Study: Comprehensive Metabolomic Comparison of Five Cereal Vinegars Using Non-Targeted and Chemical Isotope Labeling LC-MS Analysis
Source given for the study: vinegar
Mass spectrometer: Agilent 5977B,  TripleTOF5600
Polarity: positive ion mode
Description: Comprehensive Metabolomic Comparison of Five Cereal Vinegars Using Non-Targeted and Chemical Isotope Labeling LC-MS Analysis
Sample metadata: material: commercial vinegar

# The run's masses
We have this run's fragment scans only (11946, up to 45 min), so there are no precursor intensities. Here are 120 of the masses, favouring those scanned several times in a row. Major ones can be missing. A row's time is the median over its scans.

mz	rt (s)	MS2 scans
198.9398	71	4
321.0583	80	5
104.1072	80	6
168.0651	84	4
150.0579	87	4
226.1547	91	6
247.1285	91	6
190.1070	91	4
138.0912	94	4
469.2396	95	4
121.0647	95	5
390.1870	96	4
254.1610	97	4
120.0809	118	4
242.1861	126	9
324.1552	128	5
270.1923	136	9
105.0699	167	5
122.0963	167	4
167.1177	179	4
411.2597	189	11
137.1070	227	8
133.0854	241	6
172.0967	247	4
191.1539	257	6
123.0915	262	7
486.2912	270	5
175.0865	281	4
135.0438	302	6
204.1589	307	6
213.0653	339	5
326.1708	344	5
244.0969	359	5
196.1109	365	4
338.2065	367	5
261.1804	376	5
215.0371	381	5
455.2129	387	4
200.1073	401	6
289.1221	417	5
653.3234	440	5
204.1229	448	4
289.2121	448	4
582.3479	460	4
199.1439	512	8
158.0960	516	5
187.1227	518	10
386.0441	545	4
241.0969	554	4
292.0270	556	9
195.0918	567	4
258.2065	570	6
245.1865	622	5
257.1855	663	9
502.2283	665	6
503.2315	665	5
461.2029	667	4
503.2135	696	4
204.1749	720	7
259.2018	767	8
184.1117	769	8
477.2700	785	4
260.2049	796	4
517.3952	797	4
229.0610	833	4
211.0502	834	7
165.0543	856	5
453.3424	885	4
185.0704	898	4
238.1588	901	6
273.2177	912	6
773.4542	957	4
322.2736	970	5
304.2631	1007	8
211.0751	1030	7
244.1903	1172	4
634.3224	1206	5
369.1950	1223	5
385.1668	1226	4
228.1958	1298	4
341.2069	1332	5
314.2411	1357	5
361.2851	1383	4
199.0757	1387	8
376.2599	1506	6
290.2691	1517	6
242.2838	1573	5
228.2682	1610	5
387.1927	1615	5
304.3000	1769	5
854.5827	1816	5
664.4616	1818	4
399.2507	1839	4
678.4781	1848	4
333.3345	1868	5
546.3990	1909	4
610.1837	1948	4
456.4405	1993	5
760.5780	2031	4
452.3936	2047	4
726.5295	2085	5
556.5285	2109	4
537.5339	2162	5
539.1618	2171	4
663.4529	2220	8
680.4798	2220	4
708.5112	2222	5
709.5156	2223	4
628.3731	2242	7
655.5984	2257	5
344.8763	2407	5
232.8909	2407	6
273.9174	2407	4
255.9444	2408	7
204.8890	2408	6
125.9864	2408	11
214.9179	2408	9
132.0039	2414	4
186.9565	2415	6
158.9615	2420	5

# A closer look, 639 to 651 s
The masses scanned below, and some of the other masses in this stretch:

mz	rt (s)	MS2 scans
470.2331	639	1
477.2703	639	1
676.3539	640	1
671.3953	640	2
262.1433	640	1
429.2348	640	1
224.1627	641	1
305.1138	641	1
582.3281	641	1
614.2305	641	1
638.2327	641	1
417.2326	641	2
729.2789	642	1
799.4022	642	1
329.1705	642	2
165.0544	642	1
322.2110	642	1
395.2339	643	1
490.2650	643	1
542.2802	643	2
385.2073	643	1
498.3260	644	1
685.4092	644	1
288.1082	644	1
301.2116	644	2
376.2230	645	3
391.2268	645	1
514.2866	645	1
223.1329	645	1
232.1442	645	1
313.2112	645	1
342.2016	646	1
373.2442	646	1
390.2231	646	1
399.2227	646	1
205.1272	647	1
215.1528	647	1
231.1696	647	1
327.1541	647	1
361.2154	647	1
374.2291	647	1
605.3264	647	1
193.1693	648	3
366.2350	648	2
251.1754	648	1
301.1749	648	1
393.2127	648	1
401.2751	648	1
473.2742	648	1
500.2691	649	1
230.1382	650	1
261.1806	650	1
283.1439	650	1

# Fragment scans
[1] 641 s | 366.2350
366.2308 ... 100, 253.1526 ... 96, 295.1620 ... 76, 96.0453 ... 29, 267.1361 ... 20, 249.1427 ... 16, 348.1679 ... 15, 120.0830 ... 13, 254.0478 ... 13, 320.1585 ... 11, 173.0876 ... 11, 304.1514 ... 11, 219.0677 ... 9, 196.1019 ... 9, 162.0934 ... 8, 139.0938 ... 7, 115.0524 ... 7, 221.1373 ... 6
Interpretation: Tentatively Val-Leu-Ile, CCC(C)C(NC(=O)C(CC(C)C)NC(=O)C(N)C(C)C)C(=O)O or a related isomer (C17H33N3O4, [M+Na]+). Likely class: Polypeptides. This ion alone may not settle the call.
Fragment ions: 295.1620: C13H24N2NaO4+ (loss of C4H9N) | 253.1526: C11H22N2NaO3+ | 96.0453: C5H6NO+

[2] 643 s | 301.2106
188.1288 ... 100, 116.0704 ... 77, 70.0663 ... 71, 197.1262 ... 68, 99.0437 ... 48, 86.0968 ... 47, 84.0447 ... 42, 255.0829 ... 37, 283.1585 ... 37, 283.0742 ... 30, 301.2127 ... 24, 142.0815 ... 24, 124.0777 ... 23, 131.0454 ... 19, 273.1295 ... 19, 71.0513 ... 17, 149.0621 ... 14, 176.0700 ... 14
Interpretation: Formula candidates: C15H29N2O4+, score 0.12. Small ions: 116.0704 C5H10NO2+, 86.0968 C5H12N+, 84.0447 C4H6NO+, 70.0663 C4H8N+. Possible markers: 86.0968 (leucine or isoleucine immonium), 84.0447 (glutamate or glutamine fragment), 70.0663 (proline immonium).

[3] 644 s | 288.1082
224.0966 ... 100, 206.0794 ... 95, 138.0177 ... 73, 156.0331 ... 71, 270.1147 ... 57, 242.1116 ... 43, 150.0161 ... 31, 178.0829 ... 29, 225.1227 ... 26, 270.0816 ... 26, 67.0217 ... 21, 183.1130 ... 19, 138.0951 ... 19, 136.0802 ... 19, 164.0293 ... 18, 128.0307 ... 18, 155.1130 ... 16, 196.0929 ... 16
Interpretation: Unknown.

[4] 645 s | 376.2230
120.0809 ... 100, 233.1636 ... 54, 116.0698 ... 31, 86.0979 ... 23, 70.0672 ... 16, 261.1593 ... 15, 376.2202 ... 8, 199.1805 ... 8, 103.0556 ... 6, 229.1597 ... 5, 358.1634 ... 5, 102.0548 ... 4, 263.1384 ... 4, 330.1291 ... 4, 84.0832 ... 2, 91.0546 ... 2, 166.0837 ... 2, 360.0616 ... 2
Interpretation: Tentatively Leu-Phe-Pro, CC(C)CC(N)C(=O)NC(Cc1ccccc1)C(=O)N1CCCC1C(=O)O or a related isomer (C20H29N3O4, [M+H]+).
Candidates for C20H29N3O4 [M+H]+, with the chance of each: 23% Leu-Phe-Pro, CC(C)CC(N)C(=O)NC(Cc1ccccc1)C(=O)N1CCCC1C(=O)O | 9% Ile-Phe-Pro, CCC(C)C(N)C(=O)NC(Cc1ccccc1)C(=O)N1CCCC1C(=O)O | 4% Phe-Leu-Pro, CC(C)CC(NC(=O)C(N)Cc1ccccc1)C(=O)N1CCCC1C(=O)O | 4% Phe-Ile-Pro, CCC(C)C(NC(=O)C(N)Cc1ccccc1)C(=O)N1CCCC1C(=O)O | 60% something else
Fragment ions: 376.2202: precursor | 261.1593: C15H21N2O2+ | 229.1597: C16H21O+ | 199.1805: C11H23N2O+ | 120.0809: C8H10N+ | 116.0698: C5H10NO2+ | 103.0556: C8H7+ | 102.0548: C4H8NO2+

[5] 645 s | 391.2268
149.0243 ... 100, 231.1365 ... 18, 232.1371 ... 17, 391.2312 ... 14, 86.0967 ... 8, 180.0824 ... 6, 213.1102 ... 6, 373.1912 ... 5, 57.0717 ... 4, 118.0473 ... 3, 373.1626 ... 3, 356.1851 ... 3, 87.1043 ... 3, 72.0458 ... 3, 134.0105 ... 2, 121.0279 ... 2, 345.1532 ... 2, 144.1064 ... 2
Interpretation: Likely formula C17H31N3O7 ([M+H]+, ion C17H32N3O7+). The selected precursor is its M+1 isotope peak.

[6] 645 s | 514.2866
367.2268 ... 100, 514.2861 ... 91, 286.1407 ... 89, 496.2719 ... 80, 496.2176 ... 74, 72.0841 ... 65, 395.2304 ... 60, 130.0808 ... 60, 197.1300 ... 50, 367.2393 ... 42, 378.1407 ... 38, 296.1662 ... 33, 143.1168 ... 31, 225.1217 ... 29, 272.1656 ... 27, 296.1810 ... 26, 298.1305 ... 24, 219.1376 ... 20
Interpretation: Unassigned.

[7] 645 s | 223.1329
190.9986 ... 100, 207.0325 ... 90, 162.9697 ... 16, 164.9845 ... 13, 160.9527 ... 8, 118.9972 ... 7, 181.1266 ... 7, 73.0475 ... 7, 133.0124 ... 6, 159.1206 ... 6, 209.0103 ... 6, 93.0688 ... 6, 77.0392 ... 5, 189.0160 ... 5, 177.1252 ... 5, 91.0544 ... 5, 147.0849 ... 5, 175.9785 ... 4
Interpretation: Tentative composition C13H19O3+. The call may need more than this one scan. Some main peaks are unassigned, so the spectrum may be mixed.

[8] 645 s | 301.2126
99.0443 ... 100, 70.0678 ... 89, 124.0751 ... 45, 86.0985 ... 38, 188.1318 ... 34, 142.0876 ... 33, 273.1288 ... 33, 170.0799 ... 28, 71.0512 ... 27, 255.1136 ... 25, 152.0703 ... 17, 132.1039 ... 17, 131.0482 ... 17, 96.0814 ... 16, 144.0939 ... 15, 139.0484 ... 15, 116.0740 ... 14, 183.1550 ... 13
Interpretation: Small ions: 142.0876 C7H12NO2+, 96.0814 C6H10N+.

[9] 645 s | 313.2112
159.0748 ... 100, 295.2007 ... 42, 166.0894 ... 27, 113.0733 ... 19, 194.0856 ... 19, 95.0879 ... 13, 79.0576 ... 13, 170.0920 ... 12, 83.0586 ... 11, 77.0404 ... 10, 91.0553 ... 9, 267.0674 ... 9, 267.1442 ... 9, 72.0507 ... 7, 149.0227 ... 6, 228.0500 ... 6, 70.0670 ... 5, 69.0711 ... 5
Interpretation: Precursor loses H2O to 295.2007. Small ions: 91.0553 C7H7+, 69.0711 C5H9+.

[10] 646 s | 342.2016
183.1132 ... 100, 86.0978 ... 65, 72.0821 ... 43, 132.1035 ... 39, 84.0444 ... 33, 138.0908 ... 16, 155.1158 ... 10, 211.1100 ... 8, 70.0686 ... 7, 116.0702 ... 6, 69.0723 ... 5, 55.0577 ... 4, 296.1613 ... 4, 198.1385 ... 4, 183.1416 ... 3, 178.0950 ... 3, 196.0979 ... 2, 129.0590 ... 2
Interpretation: Likely formula C16H27N3O5 ([M+H]+, ion C16H28N3O5+).
Candidates for C16H27N3O5 [M+H]+, with the chance of each: 9% CC(C)CC(NC(=O)C(NC(=O)C1CCC(=O)N1)C(C)C)C(=O)O (in silico) | 4% CCC(C)C(NC(=O)C(NC(=O)C1CCC(=O)N1)C(C)C)C(=O)O (in silico) | 87% something else
Fragment ions: 183.1132: C9H15N2O2+ | 138.0908: C8H12NO+ | 116.0702: C5H10NO2+ | 86.0978: C5H12N+ | 84.0444: C4H6NO+

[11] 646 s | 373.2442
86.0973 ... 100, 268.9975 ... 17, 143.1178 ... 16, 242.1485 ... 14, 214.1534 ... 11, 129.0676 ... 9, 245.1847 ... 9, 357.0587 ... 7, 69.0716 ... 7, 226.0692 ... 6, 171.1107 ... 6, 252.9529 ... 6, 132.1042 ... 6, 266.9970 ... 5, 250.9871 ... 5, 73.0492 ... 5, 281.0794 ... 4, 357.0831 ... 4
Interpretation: Tentative composition C17H33N4O5+. This ion alone may not settle the call.
Fragment ions: 143.1178: C7H15N2O+ | 86.0973: C5H12N+

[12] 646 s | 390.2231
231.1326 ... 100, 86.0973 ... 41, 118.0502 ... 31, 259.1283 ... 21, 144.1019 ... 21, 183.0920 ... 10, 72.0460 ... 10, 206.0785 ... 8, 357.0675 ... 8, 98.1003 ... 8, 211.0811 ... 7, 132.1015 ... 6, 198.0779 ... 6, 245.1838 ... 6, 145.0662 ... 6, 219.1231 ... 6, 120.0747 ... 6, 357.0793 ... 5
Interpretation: Likely formula C17H31N3O7 ([M+H]+, ion C17H32N3O7+).
Fragment ions: 259.1283: C11H19N2O5+ | 219.1231: C10H19O5+ | 211.0811: C7H15O7+ | 206.0785: C6H12N3O5+ | 198.0779: C9H12NO4+ | 183.0920: C12H11N2+ | 145.0662: C10H9O+ | 144.1019: C7H14NO2+ | 132.1015: C6H14NO2+ | 118.0502: C4H8NO3+ | 86.0973: C5H12N+

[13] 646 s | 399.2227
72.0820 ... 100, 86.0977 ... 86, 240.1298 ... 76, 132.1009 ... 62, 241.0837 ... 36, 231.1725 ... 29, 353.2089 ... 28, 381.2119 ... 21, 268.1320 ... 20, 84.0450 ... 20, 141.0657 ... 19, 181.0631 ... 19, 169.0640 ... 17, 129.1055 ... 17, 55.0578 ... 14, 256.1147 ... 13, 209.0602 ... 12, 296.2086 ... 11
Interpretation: Likely formula C18H30N4O6 ([M+H]+, ion C18H31N4O6+).
Fragment ions: 381.2119: C18H29N4O5+ (loss of H2O) | 241.0837: C10H13N2O5+ | 231.1725: C11H23N2O3+ | 209.0602: C14H9O2+ | 181.0631: C11H7N3+• | 141.0657: C6H9N2O2+ | 86.0977: C5H12N+ | 84.0450: C4H6NO+ | 72.0820: C4H10N+

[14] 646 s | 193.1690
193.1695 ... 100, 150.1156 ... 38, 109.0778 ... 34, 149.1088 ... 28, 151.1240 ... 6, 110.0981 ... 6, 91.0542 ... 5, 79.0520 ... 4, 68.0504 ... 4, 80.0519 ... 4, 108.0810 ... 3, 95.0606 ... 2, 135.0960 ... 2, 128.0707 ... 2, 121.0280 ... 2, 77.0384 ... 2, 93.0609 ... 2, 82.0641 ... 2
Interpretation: Likely formula C12H20N2 ([M+H]+, ion C12H21N2+).
Candidates for C12H20N2 [M+H]+, with the chance of each: 25% CC(C)Cc1nc2c([nH]1)CC(C)CC2 | 15% 2-butyl-6-methyl-4,5,6,7-tetrahydro-1H-benzimidazole, CCCCc1nc2c([nH]1)CC(C)CC2 | 3% CC(C)Cc1nc2c([nH]1)CCCC2C | 57% something else
Fragment ions: 193.1695: precursor | 151.1240: C9H15N2+ (loss of C3H6) | 150.1156: C9H14N2+• | 149.1088: C9H13N2+ (loss of C3H8) | 108.0810: C7H10N+ (loss of C5H11N) | 95.0606: C5H7N2+ (loss of C7H14) | 91.0542: C7H7+ | 77.0384: C6H5+ | 68.0504: C4H6N+

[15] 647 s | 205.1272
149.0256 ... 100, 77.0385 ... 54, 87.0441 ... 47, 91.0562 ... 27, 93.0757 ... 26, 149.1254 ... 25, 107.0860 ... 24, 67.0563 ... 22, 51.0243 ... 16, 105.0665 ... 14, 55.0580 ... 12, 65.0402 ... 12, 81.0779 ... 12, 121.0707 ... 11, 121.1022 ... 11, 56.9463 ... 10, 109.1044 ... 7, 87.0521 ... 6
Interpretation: Small ions: 87.0441 C4H7O2+.

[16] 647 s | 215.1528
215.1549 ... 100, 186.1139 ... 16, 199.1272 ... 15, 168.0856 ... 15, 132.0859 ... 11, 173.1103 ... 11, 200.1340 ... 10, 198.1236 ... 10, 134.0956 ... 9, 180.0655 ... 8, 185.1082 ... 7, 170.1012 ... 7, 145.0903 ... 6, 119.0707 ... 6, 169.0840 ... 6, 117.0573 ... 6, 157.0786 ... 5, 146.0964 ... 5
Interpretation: Comes out with scan 14, and together they fit one molecule, C12H20N2, as [M+H]+ there and [M+Na]+ here. Going by this scan only: Small ions: 146.0964 C10H12N+.

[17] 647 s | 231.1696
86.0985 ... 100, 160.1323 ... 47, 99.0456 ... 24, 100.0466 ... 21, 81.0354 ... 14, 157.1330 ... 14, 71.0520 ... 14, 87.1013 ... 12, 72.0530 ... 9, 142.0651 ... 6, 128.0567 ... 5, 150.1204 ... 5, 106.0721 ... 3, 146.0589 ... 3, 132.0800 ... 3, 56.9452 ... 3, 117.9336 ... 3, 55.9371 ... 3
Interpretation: Composition C11H23N2O3+; not identified further. A better scan would help confirm this. Some main peaks are unassigned, so the spectrum may be mixed.

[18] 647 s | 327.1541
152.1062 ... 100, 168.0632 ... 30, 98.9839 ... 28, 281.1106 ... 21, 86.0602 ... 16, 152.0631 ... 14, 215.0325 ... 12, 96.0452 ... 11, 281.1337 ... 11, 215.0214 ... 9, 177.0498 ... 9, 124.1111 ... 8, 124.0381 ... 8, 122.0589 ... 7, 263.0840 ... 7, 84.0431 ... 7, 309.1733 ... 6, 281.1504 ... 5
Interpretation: Small ions: 96.0452 C5H6NO+, 86.0602 C4H8NO+.

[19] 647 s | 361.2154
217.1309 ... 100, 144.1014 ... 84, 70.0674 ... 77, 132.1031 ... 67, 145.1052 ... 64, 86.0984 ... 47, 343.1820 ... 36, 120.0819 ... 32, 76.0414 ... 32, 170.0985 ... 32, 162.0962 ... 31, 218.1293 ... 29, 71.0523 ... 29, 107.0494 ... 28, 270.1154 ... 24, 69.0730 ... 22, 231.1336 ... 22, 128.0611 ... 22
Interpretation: Composition C16H30N3O6+; not identified further. The selected precursor is its M+1 isotope peak.

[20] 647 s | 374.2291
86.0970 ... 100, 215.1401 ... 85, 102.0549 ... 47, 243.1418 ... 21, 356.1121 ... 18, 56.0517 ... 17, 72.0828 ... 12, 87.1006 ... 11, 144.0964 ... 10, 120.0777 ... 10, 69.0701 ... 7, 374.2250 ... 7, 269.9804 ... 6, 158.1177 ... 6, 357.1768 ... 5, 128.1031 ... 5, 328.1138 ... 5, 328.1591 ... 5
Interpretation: Tentative composition C17H32N3O6+. This ion alone may not settle the call.
Fragment ions: 215.1401: C10H19N2O3+ | 158.1177: C8H16NO2+ | 120.0777: C3H10N3O2+ | 102.0549: C4H8NO2+ | 86.0970: C5H12N+ | 69.0701: C5H9+

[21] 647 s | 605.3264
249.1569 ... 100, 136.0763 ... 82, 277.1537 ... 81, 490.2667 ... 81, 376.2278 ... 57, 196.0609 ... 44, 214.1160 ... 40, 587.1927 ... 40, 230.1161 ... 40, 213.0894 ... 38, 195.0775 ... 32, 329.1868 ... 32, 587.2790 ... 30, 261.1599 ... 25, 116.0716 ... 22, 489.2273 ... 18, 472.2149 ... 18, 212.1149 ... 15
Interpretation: Tentative composition C29H45N6O8+.
Fragment ions: 490.2667: C24H36N5O6+ | 472.2149: C27H28N4O4+• | 376.2278: C25H30NO2+ | 329.1868: C19H25N2O3+ | 261.1599: C15H21N2O2+ | 249.1569: C9H21N4O4+ | 213.0894: C10H9N6+ | 195.0775: C9H11N2O3+ | 136.0763: C8H10NO+ | 116.0716: C5H10NO2+

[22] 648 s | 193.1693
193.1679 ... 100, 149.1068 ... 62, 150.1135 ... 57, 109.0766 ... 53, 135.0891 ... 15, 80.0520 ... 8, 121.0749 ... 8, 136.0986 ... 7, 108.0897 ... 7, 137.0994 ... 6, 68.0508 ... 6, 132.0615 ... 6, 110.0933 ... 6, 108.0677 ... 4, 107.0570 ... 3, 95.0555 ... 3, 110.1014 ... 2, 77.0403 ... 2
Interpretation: Small ions: 150.1135 C6H16NO3+, 109.0766 C6H9N2+, 68.0508 C4H6N+.

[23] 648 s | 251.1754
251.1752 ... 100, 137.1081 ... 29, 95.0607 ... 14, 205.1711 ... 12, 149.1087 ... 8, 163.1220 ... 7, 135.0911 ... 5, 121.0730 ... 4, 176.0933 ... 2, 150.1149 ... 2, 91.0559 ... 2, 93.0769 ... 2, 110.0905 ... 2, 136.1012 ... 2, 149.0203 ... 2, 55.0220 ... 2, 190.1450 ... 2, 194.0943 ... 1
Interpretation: Formula candidates: C14H23N2O2+, score 0.86. Top candidate: [M+H]+ of C14H22N2O2. Under C14H23N2O2+: fragments: 205.1711 C13H21N2+, 149.1087 C9H13N2+, 137.1081 C8H13N2+, 135.0911 C8H11N2+, 95.0607 C5H7N2+. Precursor loses CH2O2 to 205.1711.

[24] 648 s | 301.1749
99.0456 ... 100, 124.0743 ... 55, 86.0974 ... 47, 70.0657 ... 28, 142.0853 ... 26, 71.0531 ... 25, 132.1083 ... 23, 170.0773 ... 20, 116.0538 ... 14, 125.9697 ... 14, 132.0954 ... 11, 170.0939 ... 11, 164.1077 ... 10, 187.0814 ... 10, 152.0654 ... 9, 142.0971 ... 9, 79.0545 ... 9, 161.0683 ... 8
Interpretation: Tentative composition C18H25N2S+. A better scan would help confirm this. Some main peaks are unassigned, so the spectrum may be mixed.

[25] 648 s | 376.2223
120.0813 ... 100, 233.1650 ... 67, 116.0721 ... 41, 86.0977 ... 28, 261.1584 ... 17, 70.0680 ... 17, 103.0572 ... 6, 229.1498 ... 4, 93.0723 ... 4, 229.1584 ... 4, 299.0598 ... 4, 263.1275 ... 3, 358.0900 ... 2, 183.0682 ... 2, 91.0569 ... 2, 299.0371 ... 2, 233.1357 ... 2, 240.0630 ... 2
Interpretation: Tentative composition C20H30N3O4+. This ion alone may not settle the call.
Fragment ions: 233.1650: C14H21N2O+ | 120.0813: C8H10N+ | 86.0977: C5H12N+

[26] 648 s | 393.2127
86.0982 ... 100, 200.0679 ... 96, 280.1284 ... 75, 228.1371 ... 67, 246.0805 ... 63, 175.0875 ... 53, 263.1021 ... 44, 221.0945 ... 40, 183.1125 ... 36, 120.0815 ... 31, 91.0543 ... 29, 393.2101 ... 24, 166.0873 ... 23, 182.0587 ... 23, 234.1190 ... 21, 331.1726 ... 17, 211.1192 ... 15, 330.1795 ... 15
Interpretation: Composition C19H29N4O5+; not identified further. Likely class: Polypeptides.
Fragment ions: 393.2101: precursor | 280.1284: C13H18N3O4+ | 263.1021: C13H15N2O4+ | 246.0805: C16H10N2O+• | 211.1192: C9H15N4O2+ | 200.0679: C7H10N3O4+ | 183.1125: C9H15N2O2+ | 175.0875: C10H11N2O+ | 166.0873: C9H12NO2+ | 120.0815: C8H10N+ | 91.0543: C7H7+

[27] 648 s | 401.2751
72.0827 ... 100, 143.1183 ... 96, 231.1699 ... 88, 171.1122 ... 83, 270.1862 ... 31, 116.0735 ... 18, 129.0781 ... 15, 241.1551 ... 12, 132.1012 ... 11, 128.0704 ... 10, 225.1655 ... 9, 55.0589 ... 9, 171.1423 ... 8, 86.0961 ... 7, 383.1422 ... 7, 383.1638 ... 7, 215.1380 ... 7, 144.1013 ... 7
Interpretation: Likely formula C19H36N4O5 ([M+H]+, ion C19H37N4O5+).
Candidates for C19H36N4O5 [M+H]+, with the chance of each: 14% CC(C)CC(NC(=O)C(NC(=O)C(C)NC(=O)C(N)C(C)C)C(C)C)C(=O)O (in silico) | 11% CCC(C)C(NC(=O)C(NC(=O)C(C)NC(=O)C(N)C(C)C)C(C)C)C(=O)O | 75% something else
Fragment ions: 270.1862: C18H24NO+ | 241.1551: C12H21N2O3+ | 231.1699: C11H23N2O3+ | 225.1655: C17H21+ | 215.1380: C10H19N2O3+ | 171.1122: C8H15N2O2+ | 143.1183: C7H15N2O+ | 129.0781: C4H9N4O+ | 128.0704: C6H10NO2+ | 86.0961: C5H12N+

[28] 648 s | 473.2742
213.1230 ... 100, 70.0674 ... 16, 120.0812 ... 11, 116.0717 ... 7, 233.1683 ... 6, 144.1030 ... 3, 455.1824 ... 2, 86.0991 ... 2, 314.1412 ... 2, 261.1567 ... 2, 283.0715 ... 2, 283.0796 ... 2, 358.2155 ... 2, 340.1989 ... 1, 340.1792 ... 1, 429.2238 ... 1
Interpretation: Composition C25H37N4O5+; not identified further.
Fragment ions: 213.1230: C10H17N2O3+ | 120.0812: C8H10N+ | 116.0717: C5H10NO2+

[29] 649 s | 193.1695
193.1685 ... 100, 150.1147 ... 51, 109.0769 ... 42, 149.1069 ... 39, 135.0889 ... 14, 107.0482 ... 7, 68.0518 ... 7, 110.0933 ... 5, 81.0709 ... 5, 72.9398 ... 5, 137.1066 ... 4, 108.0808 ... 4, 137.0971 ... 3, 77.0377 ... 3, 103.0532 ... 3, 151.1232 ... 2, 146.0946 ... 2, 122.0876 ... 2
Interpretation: Formula candidates: C12H21N2+, score 0.82. Top candidate: [M+H]+ of C12H20N2. Under C12H21N2+: assigned ions: 151.1232 C9H15N2+, 149.1069 C9H13N2+, 137.1066 C8H13N2+, 109.0769 C6H9N2+, 108.0808 C7H10N+, 81.0709 C6H9+, 77.0377 C6H5+.

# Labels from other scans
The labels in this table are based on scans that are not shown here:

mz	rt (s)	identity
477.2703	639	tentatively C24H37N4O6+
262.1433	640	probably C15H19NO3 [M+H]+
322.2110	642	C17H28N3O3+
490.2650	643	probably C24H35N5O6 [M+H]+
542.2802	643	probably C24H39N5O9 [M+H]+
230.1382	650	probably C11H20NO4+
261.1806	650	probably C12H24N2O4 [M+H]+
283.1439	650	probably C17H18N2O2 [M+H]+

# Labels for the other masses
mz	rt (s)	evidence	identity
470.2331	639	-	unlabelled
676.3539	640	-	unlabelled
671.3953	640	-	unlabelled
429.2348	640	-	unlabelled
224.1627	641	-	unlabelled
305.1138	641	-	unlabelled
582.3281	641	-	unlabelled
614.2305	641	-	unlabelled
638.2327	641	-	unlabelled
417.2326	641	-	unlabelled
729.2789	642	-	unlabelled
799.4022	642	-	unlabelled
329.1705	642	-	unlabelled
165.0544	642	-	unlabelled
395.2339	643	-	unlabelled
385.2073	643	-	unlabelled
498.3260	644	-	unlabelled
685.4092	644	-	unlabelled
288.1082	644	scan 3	unlabelled
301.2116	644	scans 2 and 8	unlabelled
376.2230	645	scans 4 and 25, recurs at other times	tentatively Leu-Phe-Pro or an isomer, C20H29N3O4 [M+H]+ (perhaps background, or a peak's tail)
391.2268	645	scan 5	perhaps an isotope peak of C17H32N3O7+
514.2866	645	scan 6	unlabelled
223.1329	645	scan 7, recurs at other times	tentatively C13H19O3+ (the spectrum may be mixed) (perhaps background, or a peak's tail)
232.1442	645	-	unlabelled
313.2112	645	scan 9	unlabelled
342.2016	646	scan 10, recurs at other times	probably C16H27N3O5 [M+H]+ (perhaps background, or a peak's tail)
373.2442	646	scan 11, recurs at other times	tentatively C17H33N4O5+ (perhaps background, or a peak's tail)
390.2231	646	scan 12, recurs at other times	probably C17H31N3O7 [M+H]+ (perhaps background, or a peak's tail)
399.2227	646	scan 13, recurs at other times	probably C18H30N4O6 [M+H]+ (perhaps background, or a peak's tail)
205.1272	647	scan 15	unlabelled
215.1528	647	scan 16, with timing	probably [M+Na]+ of the molecule that gives 193.1693 (C12H20N2)
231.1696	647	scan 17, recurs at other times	probably C11H23N2O3+ (the spectrum may be mixed) (perhaps background, or a peak's tail)
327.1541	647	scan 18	unlabelled
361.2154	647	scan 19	perhaps an isotope peak of C16H30N3O6+
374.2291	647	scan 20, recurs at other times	tentatively C17H32N3O6+ (perhaps background, or a peak's tail)
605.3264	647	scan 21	tentatively C29H45N6O8+
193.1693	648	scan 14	probably C12H20N2 [M+H]+
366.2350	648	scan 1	tentatively Val-Leu-Ile or an isomer, C17H33N3O4 [M+Na]+
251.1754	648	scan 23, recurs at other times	unlabelled (perhaps background, or a peak's tail)
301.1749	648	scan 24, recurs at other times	tentatively C18H25N2S+ (the spectrum may be mixed) (perhaps background, or a peak's tail)
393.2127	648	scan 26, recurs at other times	C19H29N4O5+ (perhaps background, or a peak's tail)
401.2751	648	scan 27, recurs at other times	probably C19H36N4O5 [M+H]+ (perhaps background, or a peak's tail)
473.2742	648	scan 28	C25H37N4O5+
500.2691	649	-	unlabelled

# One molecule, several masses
- At 648 s, 2 masses probably come from one molecule, C12H20N2: 193.1693 [M+H]+ and 215.1528 [M+Na]+.